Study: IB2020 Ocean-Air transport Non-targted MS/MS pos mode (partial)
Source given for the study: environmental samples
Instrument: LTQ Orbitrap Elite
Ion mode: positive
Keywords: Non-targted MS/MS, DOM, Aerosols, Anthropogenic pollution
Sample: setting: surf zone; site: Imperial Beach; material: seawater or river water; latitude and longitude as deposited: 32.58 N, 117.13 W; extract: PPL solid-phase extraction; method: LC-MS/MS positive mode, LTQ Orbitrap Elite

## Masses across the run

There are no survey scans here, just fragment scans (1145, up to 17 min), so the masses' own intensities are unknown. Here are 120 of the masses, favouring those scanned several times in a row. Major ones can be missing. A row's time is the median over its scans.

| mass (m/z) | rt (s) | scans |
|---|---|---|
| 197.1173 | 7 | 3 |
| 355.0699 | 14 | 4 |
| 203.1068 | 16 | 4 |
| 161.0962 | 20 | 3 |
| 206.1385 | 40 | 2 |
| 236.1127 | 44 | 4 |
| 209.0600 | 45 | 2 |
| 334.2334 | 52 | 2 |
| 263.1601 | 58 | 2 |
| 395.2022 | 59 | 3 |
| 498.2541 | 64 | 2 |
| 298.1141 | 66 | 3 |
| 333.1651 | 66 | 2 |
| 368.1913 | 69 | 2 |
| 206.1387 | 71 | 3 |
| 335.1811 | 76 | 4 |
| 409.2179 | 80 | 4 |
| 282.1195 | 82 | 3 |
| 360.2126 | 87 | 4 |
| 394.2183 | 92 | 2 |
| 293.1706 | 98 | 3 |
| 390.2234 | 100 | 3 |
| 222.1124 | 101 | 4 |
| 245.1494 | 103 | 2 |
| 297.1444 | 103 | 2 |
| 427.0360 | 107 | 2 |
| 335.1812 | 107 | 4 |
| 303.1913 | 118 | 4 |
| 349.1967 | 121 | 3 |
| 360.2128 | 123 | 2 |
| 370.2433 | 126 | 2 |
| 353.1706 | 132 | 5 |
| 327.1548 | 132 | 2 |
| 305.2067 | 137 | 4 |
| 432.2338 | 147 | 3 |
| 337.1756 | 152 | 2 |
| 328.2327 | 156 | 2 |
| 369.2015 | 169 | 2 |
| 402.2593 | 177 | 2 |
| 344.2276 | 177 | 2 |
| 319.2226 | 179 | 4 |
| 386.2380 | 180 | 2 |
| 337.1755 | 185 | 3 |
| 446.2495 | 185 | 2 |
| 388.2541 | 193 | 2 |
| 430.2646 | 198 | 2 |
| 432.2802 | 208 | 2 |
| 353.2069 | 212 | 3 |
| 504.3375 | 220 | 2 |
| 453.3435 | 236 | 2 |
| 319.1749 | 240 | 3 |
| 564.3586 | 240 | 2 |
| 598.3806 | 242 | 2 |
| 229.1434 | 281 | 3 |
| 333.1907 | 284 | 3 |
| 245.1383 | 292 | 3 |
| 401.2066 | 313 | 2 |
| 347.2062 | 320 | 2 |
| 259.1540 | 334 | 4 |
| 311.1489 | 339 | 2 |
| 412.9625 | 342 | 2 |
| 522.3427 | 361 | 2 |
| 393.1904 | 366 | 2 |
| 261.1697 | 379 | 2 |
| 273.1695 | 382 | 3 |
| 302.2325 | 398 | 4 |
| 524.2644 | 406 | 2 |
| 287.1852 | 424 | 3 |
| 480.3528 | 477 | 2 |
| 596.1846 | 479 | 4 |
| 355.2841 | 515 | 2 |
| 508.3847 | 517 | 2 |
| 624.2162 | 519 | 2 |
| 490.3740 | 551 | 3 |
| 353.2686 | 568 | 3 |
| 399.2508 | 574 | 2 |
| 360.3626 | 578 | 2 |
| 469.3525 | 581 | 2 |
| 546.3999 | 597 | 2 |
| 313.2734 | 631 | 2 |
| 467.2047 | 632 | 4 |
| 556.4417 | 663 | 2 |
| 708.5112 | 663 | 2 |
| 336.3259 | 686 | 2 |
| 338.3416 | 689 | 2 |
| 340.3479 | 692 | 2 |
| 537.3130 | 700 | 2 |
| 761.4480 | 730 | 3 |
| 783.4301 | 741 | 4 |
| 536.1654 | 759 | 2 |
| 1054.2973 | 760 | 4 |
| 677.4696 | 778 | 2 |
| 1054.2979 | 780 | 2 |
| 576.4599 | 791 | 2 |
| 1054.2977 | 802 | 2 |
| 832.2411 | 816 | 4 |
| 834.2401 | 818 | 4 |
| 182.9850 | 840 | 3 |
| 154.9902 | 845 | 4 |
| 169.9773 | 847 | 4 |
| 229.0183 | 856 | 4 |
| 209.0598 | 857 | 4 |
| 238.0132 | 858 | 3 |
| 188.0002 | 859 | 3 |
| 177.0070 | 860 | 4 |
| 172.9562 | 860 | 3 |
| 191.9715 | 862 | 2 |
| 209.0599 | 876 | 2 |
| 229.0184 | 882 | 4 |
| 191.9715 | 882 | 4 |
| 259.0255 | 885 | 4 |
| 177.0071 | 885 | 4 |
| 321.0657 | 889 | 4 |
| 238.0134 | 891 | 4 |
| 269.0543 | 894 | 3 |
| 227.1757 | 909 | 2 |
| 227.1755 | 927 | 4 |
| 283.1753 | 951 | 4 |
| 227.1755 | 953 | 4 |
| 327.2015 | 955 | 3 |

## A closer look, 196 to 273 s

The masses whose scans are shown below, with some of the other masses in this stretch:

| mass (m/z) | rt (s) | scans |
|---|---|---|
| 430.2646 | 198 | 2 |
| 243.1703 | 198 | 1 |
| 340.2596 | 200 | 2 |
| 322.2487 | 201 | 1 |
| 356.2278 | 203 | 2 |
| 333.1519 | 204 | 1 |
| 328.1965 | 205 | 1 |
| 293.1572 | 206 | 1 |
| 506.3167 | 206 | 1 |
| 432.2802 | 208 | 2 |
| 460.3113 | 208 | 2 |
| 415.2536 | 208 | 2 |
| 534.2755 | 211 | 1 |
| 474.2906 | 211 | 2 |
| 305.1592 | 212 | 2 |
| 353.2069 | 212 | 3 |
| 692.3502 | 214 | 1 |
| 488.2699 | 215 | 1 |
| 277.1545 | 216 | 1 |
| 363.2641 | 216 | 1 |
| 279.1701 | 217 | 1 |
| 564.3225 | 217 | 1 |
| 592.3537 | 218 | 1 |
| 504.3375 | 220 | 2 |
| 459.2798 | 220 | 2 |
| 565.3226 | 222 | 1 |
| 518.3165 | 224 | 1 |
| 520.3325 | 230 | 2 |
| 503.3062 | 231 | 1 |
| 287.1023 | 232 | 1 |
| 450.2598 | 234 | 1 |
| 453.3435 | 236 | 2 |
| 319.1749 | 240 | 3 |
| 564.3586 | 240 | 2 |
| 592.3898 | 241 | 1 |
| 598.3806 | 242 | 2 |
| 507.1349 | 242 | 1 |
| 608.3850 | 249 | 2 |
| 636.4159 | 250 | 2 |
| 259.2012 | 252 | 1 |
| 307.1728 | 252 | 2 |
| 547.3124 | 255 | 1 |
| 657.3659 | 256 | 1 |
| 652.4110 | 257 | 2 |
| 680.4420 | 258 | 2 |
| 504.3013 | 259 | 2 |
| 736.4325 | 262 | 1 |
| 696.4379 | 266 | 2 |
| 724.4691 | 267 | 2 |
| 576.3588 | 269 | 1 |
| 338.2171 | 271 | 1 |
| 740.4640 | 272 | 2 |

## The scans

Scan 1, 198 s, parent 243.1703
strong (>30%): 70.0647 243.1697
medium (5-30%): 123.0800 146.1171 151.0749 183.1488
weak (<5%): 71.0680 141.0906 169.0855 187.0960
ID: Likely formula C12H22N2O3 ([M+H]+, ion C12H23N2O3+). (p = 0.94). Likely class: Carboxylic acids and derivatives.
Annotated peaks: 70.0647: C4H8N+; 123.0800: C8H11O+; 146.1171: C7H16NO2+ (loss of C5H7NO); 151.0749: C9H11O2+; 183.1488: C10H19N2O+ (loss of C2H4O2); 243.1697: precursor

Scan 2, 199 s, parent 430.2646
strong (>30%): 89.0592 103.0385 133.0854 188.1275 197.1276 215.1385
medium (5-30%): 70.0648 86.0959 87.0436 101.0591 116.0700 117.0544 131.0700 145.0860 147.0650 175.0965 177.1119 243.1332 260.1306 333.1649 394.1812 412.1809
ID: The ion is C18H40NO10+. (p = 0.98). Likely class: Carboxylic acids and derivatives. This scan alone may not settle the call.
Annotated peaks: 87.0436: C4H7O2+; 89.0592: C4H9O2+; 101.0591: C5H9O2+; 103.0385: C4H7O3+; 117.0544: C5H9O3+; 131.0700: C6H11O3+; 133.0854: C6H13O3+; 145.0860: C7H13O3+; 147.0650: C6H11O4+; 175.0965: C8H15O4+; 177.1119: C8H17O4+; 188.1275: C9H18NO3+

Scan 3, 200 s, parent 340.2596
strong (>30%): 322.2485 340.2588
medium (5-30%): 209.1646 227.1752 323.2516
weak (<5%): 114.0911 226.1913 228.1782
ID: The ion is C18H34N3O3+. (p = 1.00). Likely class: Lactams.
Annotated peaks: 209.1646: C12H21N2O+; 227.1752: C12H23N2O2+; 322.2485: C18H32N3O2+ (loss of H2O); 340.2588: precursor

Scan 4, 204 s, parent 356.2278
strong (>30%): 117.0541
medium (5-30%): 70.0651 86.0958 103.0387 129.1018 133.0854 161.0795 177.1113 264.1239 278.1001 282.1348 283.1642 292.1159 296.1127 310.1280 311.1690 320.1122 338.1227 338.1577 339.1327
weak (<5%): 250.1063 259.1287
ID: Formula candidates: C15H34NO8+, score 0.36. Mass differences fit C2H7N to 311.1690. Low-mass fragments fit 133.0854 C6H13O3+, 129.1018 C6H13N2O+, 117.0541 C5H9O3+, 103.0387 C4H7O3+, 86.0958 C5H12N+, 70.0651 C4H8N+. Often a marker: 133.0854 (polyethylene glycol unit); isomers are possible.

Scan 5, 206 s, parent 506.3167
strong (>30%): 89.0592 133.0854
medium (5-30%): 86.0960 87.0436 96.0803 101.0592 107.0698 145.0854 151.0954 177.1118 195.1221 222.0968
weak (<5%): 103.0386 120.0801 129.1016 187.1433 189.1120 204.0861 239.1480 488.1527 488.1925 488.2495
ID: Likely formula C21H44O12 ([M+NH4]+, ion C21H48NO12+). (p = 0.95).
Annotated peaks: 87.0436: C4H7O2+; 89.0592: C4H9O2+; 101.0592: C5H9O2+; 107.0698: C4H11O3+; 133.0854: C6H13O3+; 145.0854: C7H13O3+; 151.0954: C6H15O4+; 177.1118: C8H17O4+; 189.1120: C9H17O4+; 195.1221: C8H19O5+; 222.0968: C8H16NO6+; 239.1480: C10H23O6+
Chance of each structure for C21H44O12 [M+NH4]+: OCCOCCOCCOCCOCCOCC(O)COCCOCCOCCOCCO (in silico), p=6%; OCCOCCOCCOCCOCCOCCOCC(O)COCCOCCOCCO (in silico), p=6%; something else, p=88%

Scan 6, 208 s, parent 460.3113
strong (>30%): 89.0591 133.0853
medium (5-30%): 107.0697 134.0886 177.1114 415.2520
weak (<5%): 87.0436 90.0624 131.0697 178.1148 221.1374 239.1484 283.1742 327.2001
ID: [M+NH4]+ of C20H42O10; best candidate, uncertain: PEG-10EO, CCOCCOCCOCCOCCOCCOCCOCCOCCOCCO. (p = 0.55). Likely class: Organooxygen compounds.
Annotated peaks: 87.0436: C4H7O2+; 89.0591: C4H9O2+; 107.0697: C4H11O3+; 133.0853: C6H13O3+; 177.1114: C8H17O4+; 415.2520: C18H39O10+ (loss of C2H7N)
Chance of each structure for C20H42O10 [M+NH4]+: PEG-10EO, CCOCCOCCOCCOCCOCCOCCOCCOCCOCCO, p=55%; something else, p=45%

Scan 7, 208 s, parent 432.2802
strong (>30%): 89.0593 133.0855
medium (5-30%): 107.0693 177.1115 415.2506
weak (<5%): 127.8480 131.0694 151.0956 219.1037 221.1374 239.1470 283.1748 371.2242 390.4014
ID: [M+NH4]+ of C18H38O10, probably Nonaethylene glycol, OCCOCCOCCOCCOCCOCCOCCOCCOCCO. (p = 0.86). Likely class: Organooxygen compounds.
Annotated peaks: 89.0593: C4H9O2+ (*CCOCCO); 107.0693: C4H11O3+ (*OCCOCCO); 133.0855: C6H13O3+ (*CCOCCOCCO); 151.0956: C6H15O4+ (*OCCOCCOCCO); 177.1115: C8H17O4+ (*CCOCCOCCOCCO)
Chance of each structure for C18H38O10 [M+NH4]+: Nonaethylene glycol, OCCOCCOCCOCCOCCOCCOCCOCCOCCO, p=86%; something else, p=14%

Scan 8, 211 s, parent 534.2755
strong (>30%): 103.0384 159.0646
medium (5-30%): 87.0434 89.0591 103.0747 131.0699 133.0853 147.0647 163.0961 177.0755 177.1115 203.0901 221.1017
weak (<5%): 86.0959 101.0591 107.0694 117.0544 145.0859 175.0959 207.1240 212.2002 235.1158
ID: Formula candidates: C21H44NO14+, score 0.67. Top candidate: [M+NH4]+ of C21H40O14. If C21H44NO14+: assigned ions: 235.1158 C10H19O6+, 221.1017 C9H17O6+, 212.2002 C13H26NO+, 203.0901 C9H15O5+, 177.1115 C8H17O4+, 177.0755 C7H13O5+, 175.0959 C8H15O4+, 163.0961 C7H15O4+, 159.0646 C7H11O4+, 147.0647 C6H11O4+, 133.0853 C6H13O3+, 131.0699 C6H11O3+, 103.0747 C5H11O2+, 103.0384 C4H7O3+, 101.0591 C5H9O2+, 89.0591 C4H9O2+, 87.0434 C4H7O2+.

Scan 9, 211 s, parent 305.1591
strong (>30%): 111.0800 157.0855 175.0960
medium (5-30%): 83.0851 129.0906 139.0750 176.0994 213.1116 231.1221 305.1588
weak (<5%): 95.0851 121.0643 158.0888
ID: Likely formula C14H24O7 ([M+H]+, ion C14H25O7+). (p = 0.86).
Annotated peaks: 83.0851: C6H11+; 111.0800: C7H11O+; 129.0906: C7H13O2+; 139.0750: C8H11O2+; 157.0855: C8H13O3+; 175.0960: C8H15O4+; 213.1116: C11H17O4+ (loss of C3H8O3); 231.1221: C11H19O5+ (loss of C3H6O2); 305.1588: precursor

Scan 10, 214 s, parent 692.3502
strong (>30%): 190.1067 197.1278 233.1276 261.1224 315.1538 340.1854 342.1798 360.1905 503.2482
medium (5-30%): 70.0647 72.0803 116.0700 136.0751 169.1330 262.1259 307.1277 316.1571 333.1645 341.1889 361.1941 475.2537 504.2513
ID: Formula candidates: C33H50N5O11+, score 0.13. Low-mass fragments fit 169.1330 C9H17N2O+, 136.0751 C8H10NO+, 116.0700 C5H10NO2+, 72.0803 C4H10N+, 70.0647 C4H8N+. Often a marker: 136.0751 (tyrosine immonium), 70.0647 (proline immonium); isomers are possible.

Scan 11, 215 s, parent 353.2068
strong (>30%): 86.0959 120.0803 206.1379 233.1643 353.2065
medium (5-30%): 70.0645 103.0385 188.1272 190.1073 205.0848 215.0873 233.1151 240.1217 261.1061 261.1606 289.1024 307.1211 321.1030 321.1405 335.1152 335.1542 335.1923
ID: Likely formula C18H28N2O5 ([M+H]+, ion C18H29N2O5+). (p = 0.97). Likely class: Carboxylic acids and derivatives.
Annotated peaks: 70.0645: C4H8N+; 86.0959: C5H12N+; 103.0385: C4H7O3+; 120.0803: C8H10N+; 188.1272: C9H18NO3+; 190.1073: C8H16NO4+; 205.0848: C12H13O3+; 206.1379: C9H20NO4+; 233.1643: C14H21N2O+; 240.1217: C12H18NO4+; 353.2065: precursor

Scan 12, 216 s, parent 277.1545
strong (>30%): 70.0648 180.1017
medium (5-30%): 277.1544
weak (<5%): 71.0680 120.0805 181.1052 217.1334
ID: Likely COC(=O)C(Cc1ccccc1)NC(=O)C1CCCN1 or a close isomer (C15H20N2O3, [M+H]+). (p = 0.74). Likely class: Carboxylic acids and derivatives.
Annotated peaks: 70.0648: C4H8N+; 120.0805: C8H10N+; 180.1017: C10H14NO2+ (loss of C5H7NO); 277.1544: precursor

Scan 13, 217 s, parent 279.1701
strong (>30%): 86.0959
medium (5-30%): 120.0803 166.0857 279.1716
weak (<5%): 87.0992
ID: Tentatively H-Leu-Phe-OH, CC(C)CC(N)C(=O)NC(Cc1ccccc1)C(=O)O or a related isomer (C15H22N2O3, [M+H]+). (p = 0.53). Likely class: Carboxylic acids and derivatives.
Annotated peaks: 86.0959: C5H12N+; 120.0803: C8H10N+; 166.0857: C9H12NO2+; 279.1716: precursor

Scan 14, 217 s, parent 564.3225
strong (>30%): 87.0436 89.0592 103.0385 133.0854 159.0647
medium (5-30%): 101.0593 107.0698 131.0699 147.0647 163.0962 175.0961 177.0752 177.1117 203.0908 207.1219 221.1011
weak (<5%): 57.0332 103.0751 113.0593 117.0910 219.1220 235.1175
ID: Likely formula C23H46O14 ([M+NH4]+, ion C23H50NO14+). (p = 0.96). Likely class: Glycerolipids.
Annotated peaks: 87.0436: C4H7O2+; 89.0592: C4H9O2+; 101.0593: C5H9O2+; 103.0385: C4H7O3+; 107.0698: C4H11O3+; 131.0699: C6H11O3+; 133.0854: C6H13O3+; 147.0647: C6H11O4+; 159.0647: C7H11O4+; 163.0962: C7H15O4+; 175.0961: C8H15O4+; 177.0752: C7H13O5+; 177.1117: C8H17O4+; 203.0908: C9H15O5+; 207.1219: C9H19O5+; 221.1011: C9H17O6+

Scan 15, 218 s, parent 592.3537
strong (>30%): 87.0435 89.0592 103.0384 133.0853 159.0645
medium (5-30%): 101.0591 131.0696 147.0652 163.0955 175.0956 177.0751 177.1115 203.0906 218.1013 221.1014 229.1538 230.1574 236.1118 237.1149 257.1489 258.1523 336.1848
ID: Low-mass fragments fit 163.0955 C7H15O4+, 159.0645 C7H11O4+, 133.0853 C6H13O3+, 131.0696 C6H11O3+, 103.0384 C4H7O3+, 101.0591 C5H9O2+, 89.0592 C4H9O2+, 87.0435 C4H7O2+. Often a marker: 133.0853 (polyethylene glycol unit), 89.0592 (polyethylene glycol unit); isomers are possible.

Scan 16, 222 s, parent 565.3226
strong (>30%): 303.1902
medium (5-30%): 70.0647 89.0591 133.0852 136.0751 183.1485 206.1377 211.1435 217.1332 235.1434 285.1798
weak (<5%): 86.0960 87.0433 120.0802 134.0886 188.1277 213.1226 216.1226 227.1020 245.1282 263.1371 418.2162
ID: Formula candidates: C28H45N4O8+, score 0.80. Top candidate: [M+H]+ of C28H44N4O8. If C28H45N4O8+: assigned product ions: 303.1902 C14H27N2O5+, 285.1798 C14H25N2O4+, 245.1282 C14H17N2O2+, 235.1434 C13H19N2O2+, 227.1020 C10H15N2O4+, 217.1332 C13H17N2O+, 211.1435 C11H19N2O2+, 206.1377 C9H20NO4+, 183.1485 C10H19N2O+, 136.0751 C8H10NO+, 86.0960 C5H12N+, 70.0647 C4H8N+.

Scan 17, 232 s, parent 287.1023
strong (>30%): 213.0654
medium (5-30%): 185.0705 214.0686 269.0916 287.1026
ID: Best ion formula, uncertain: C15H15N2O4+. (p = 0.57).
Annotated peaks: 185.0705: C11H9N2O+; 213.0654: C12H9N2O2+ (loss of C3H6O2); 269.0916: C15H13N2O3+ (loss of H2O); 287.1026: precursor

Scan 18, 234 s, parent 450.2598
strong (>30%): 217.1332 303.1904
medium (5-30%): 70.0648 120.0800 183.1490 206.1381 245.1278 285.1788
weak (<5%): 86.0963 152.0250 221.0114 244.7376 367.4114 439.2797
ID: Best ion formula, uncertain: C23H36N3O6+. (p = 0.82).
Annotated peaks: 70.0648: C4H8N+; 86.0963: C5H12N+; 120.0800: C8H10N+; 183.1490: C10H19N2O+; 206.1381: C9H20NO4+; 217.1332: C13H17N2O+; 245.1278: C14H17N2O2+; 285.1788: C14H25N2O4+; 303.1904: C14H27N2O5+

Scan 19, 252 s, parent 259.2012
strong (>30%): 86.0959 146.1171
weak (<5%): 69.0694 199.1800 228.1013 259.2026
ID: Tentatively Leu-leu-ome, COC(=O)C(CC(C)C)NC(=O)C(N)CC(C)C or a related isomer (C13H26N2O3, [M+H]+). (p = 0.52). Likely class: Carboxylic acids and derivatives.
Annotated peaks: 86.0959: C5H12N+; 146.1171: C7H16NO2+; 259.2026: precursor

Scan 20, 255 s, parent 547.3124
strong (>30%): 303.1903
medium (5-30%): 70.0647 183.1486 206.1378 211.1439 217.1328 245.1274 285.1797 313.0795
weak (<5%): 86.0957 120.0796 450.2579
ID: Likely formula C28H42N4O7 ([M+H]+, ion C28H43N4O7+). (p = 0.97). Likely class: Polypeptides.
Annotated peaks: 70.0647: C4H8N+; 183.1486: C10H19N2O+; 206.1378: C9H20NO4+; 211.1439: C11H19N2O2+; 217.1328: C13H17N2O+; 245.1274: C14H17N2O2+; 285.1797: C14H25N2O4+; 303.1903: C14H27N2O5+; 450.2579: C23H36N3O6+ (loss of C5H7NO)

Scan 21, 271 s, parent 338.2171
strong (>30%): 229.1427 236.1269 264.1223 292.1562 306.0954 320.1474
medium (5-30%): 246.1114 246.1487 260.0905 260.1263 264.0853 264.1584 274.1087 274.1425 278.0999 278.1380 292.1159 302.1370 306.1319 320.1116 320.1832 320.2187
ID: No confident match or formula.

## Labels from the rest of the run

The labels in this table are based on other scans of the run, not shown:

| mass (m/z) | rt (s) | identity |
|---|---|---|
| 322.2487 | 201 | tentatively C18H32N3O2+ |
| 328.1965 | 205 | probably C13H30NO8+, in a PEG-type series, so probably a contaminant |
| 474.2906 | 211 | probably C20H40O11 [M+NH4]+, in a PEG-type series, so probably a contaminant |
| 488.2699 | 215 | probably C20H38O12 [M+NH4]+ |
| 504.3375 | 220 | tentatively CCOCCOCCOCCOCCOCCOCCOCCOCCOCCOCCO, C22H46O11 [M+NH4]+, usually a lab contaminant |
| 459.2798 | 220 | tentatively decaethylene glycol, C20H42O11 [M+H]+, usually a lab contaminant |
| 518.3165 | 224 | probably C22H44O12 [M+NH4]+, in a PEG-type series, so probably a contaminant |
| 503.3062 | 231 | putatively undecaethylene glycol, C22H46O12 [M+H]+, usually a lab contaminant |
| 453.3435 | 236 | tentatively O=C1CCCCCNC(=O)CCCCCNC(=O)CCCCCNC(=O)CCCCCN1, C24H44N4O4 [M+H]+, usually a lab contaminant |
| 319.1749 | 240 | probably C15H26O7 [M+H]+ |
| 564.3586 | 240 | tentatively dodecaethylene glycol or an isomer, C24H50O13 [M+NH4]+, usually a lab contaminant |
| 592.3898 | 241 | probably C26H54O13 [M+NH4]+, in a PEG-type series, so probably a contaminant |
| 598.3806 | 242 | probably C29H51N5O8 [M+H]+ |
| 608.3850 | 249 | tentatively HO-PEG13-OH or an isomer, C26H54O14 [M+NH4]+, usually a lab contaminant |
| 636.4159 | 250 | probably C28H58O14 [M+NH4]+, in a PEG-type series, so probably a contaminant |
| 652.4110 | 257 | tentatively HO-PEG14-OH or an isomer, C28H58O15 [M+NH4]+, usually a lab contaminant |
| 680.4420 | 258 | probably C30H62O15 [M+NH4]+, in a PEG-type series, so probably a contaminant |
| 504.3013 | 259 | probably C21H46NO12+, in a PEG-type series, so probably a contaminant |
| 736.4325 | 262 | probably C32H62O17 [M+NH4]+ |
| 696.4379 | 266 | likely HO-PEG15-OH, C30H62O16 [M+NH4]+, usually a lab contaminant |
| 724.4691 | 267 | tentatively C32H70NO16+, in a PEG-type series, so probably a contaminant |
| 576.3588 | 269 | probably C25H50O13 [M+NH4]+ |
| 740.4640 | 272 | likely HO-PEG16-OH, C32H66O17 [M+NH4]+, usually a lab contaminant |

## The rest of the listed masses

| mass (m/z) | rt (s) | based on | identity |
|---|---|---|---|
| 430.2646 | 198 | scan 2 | probably C18H40NO10+, in a PEG-type series, so probably a contaminant |
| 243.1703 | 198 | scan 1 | probably C12H22N2O3 [M+H]+ |
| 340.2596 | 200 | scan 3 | C18H34N3O3+ |
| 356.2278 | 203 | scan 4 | unassigned |
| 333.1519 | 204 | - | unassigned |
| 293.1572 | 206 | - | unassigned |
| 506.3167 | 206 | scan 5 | probably C21H44O12 [M+NH4]+ |
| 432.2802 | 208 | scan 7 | likely Nonaethylene glycol, C18H38O10 [M+NH4]+, usually a lab contaminant |
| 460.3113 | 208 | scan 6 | tentatively PEG-10EO, C20H42O10 [M+NH4]+, usually a lab contaminant |
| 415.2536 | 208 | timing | probably [M+H]+ of the molecule that gives 432.2802 (likely Nonaethylene glycol), usually a lab contaminant |
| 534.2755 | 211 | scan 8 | unassigned |
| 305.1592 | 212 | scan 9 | probably C14H24O7 [M+H]+ |
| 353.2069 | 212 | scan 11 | probably C18H28N2O5 [M+H]+ |
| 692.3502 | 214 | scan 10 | unassigned |
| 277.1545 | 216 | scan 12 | likely COC(=O)C(Cc1ccccc1)NC(=O)C1CCCN1 or an isomer, C15H20N2O3 [M+H]+ |
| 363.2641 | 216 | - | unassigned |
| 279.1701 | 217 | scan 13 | tentatively H-Leu-Phe-OH or an isomer, C15H22N2O3 [M+H]+ |
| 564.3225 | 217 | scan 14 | probably C23H46O14 [M+NH4]+ |
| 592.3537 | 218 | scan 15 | unassigned |
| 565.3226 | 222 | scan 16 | unassigned |
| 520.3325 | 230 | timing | probably [M+NH4]+ of the molecule that gives 503.3062 (putatively undecaethylene glycol), usually a lab contaminant |
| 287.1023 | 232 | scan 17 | tentatively C15H15N2O4+ |
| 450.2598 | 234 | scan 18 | tentatively C23H36N3O6+ |
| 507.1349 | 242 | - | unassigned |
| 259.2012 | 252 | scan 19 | tentatively Leu-leu-ome or an isomer, C13H26N2O3 [M+H]+ |
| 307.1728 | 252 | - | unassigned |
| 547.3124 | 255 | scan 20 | probably C28H42N4O7 [M+H]+ |
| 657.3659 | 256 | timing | probably [M+Na]+ of the molecule that gives 652.4110 (tentatively HO-PEG14-OH or an isomer), usually a lab contaminant |
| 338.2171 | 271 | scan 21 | unassigned |

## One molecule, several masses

- At 208 s, 2 masses probably come from one molecule, likely Nonaethylene glycol (C18H38O10), usually a lab contaminant: 432.2802 [M+NH4]+ and 415.2536 [M+H]+.
- At 231 s, 2 masses probably come from one molecule, putatively undecaethylene glycol (C22H46O12), usually a lab contaminant: 503.3062 [M+H]+ and 520.3325 [M+NH4]+.
- At 257 s, 2 masses probably come from one molecule, tentatively HO-PEG14-OH or an isomer (C28H58O15), usually a lab contaminant: 652.4110 [M+NH4]+ and 657.3659 [M+Na]+.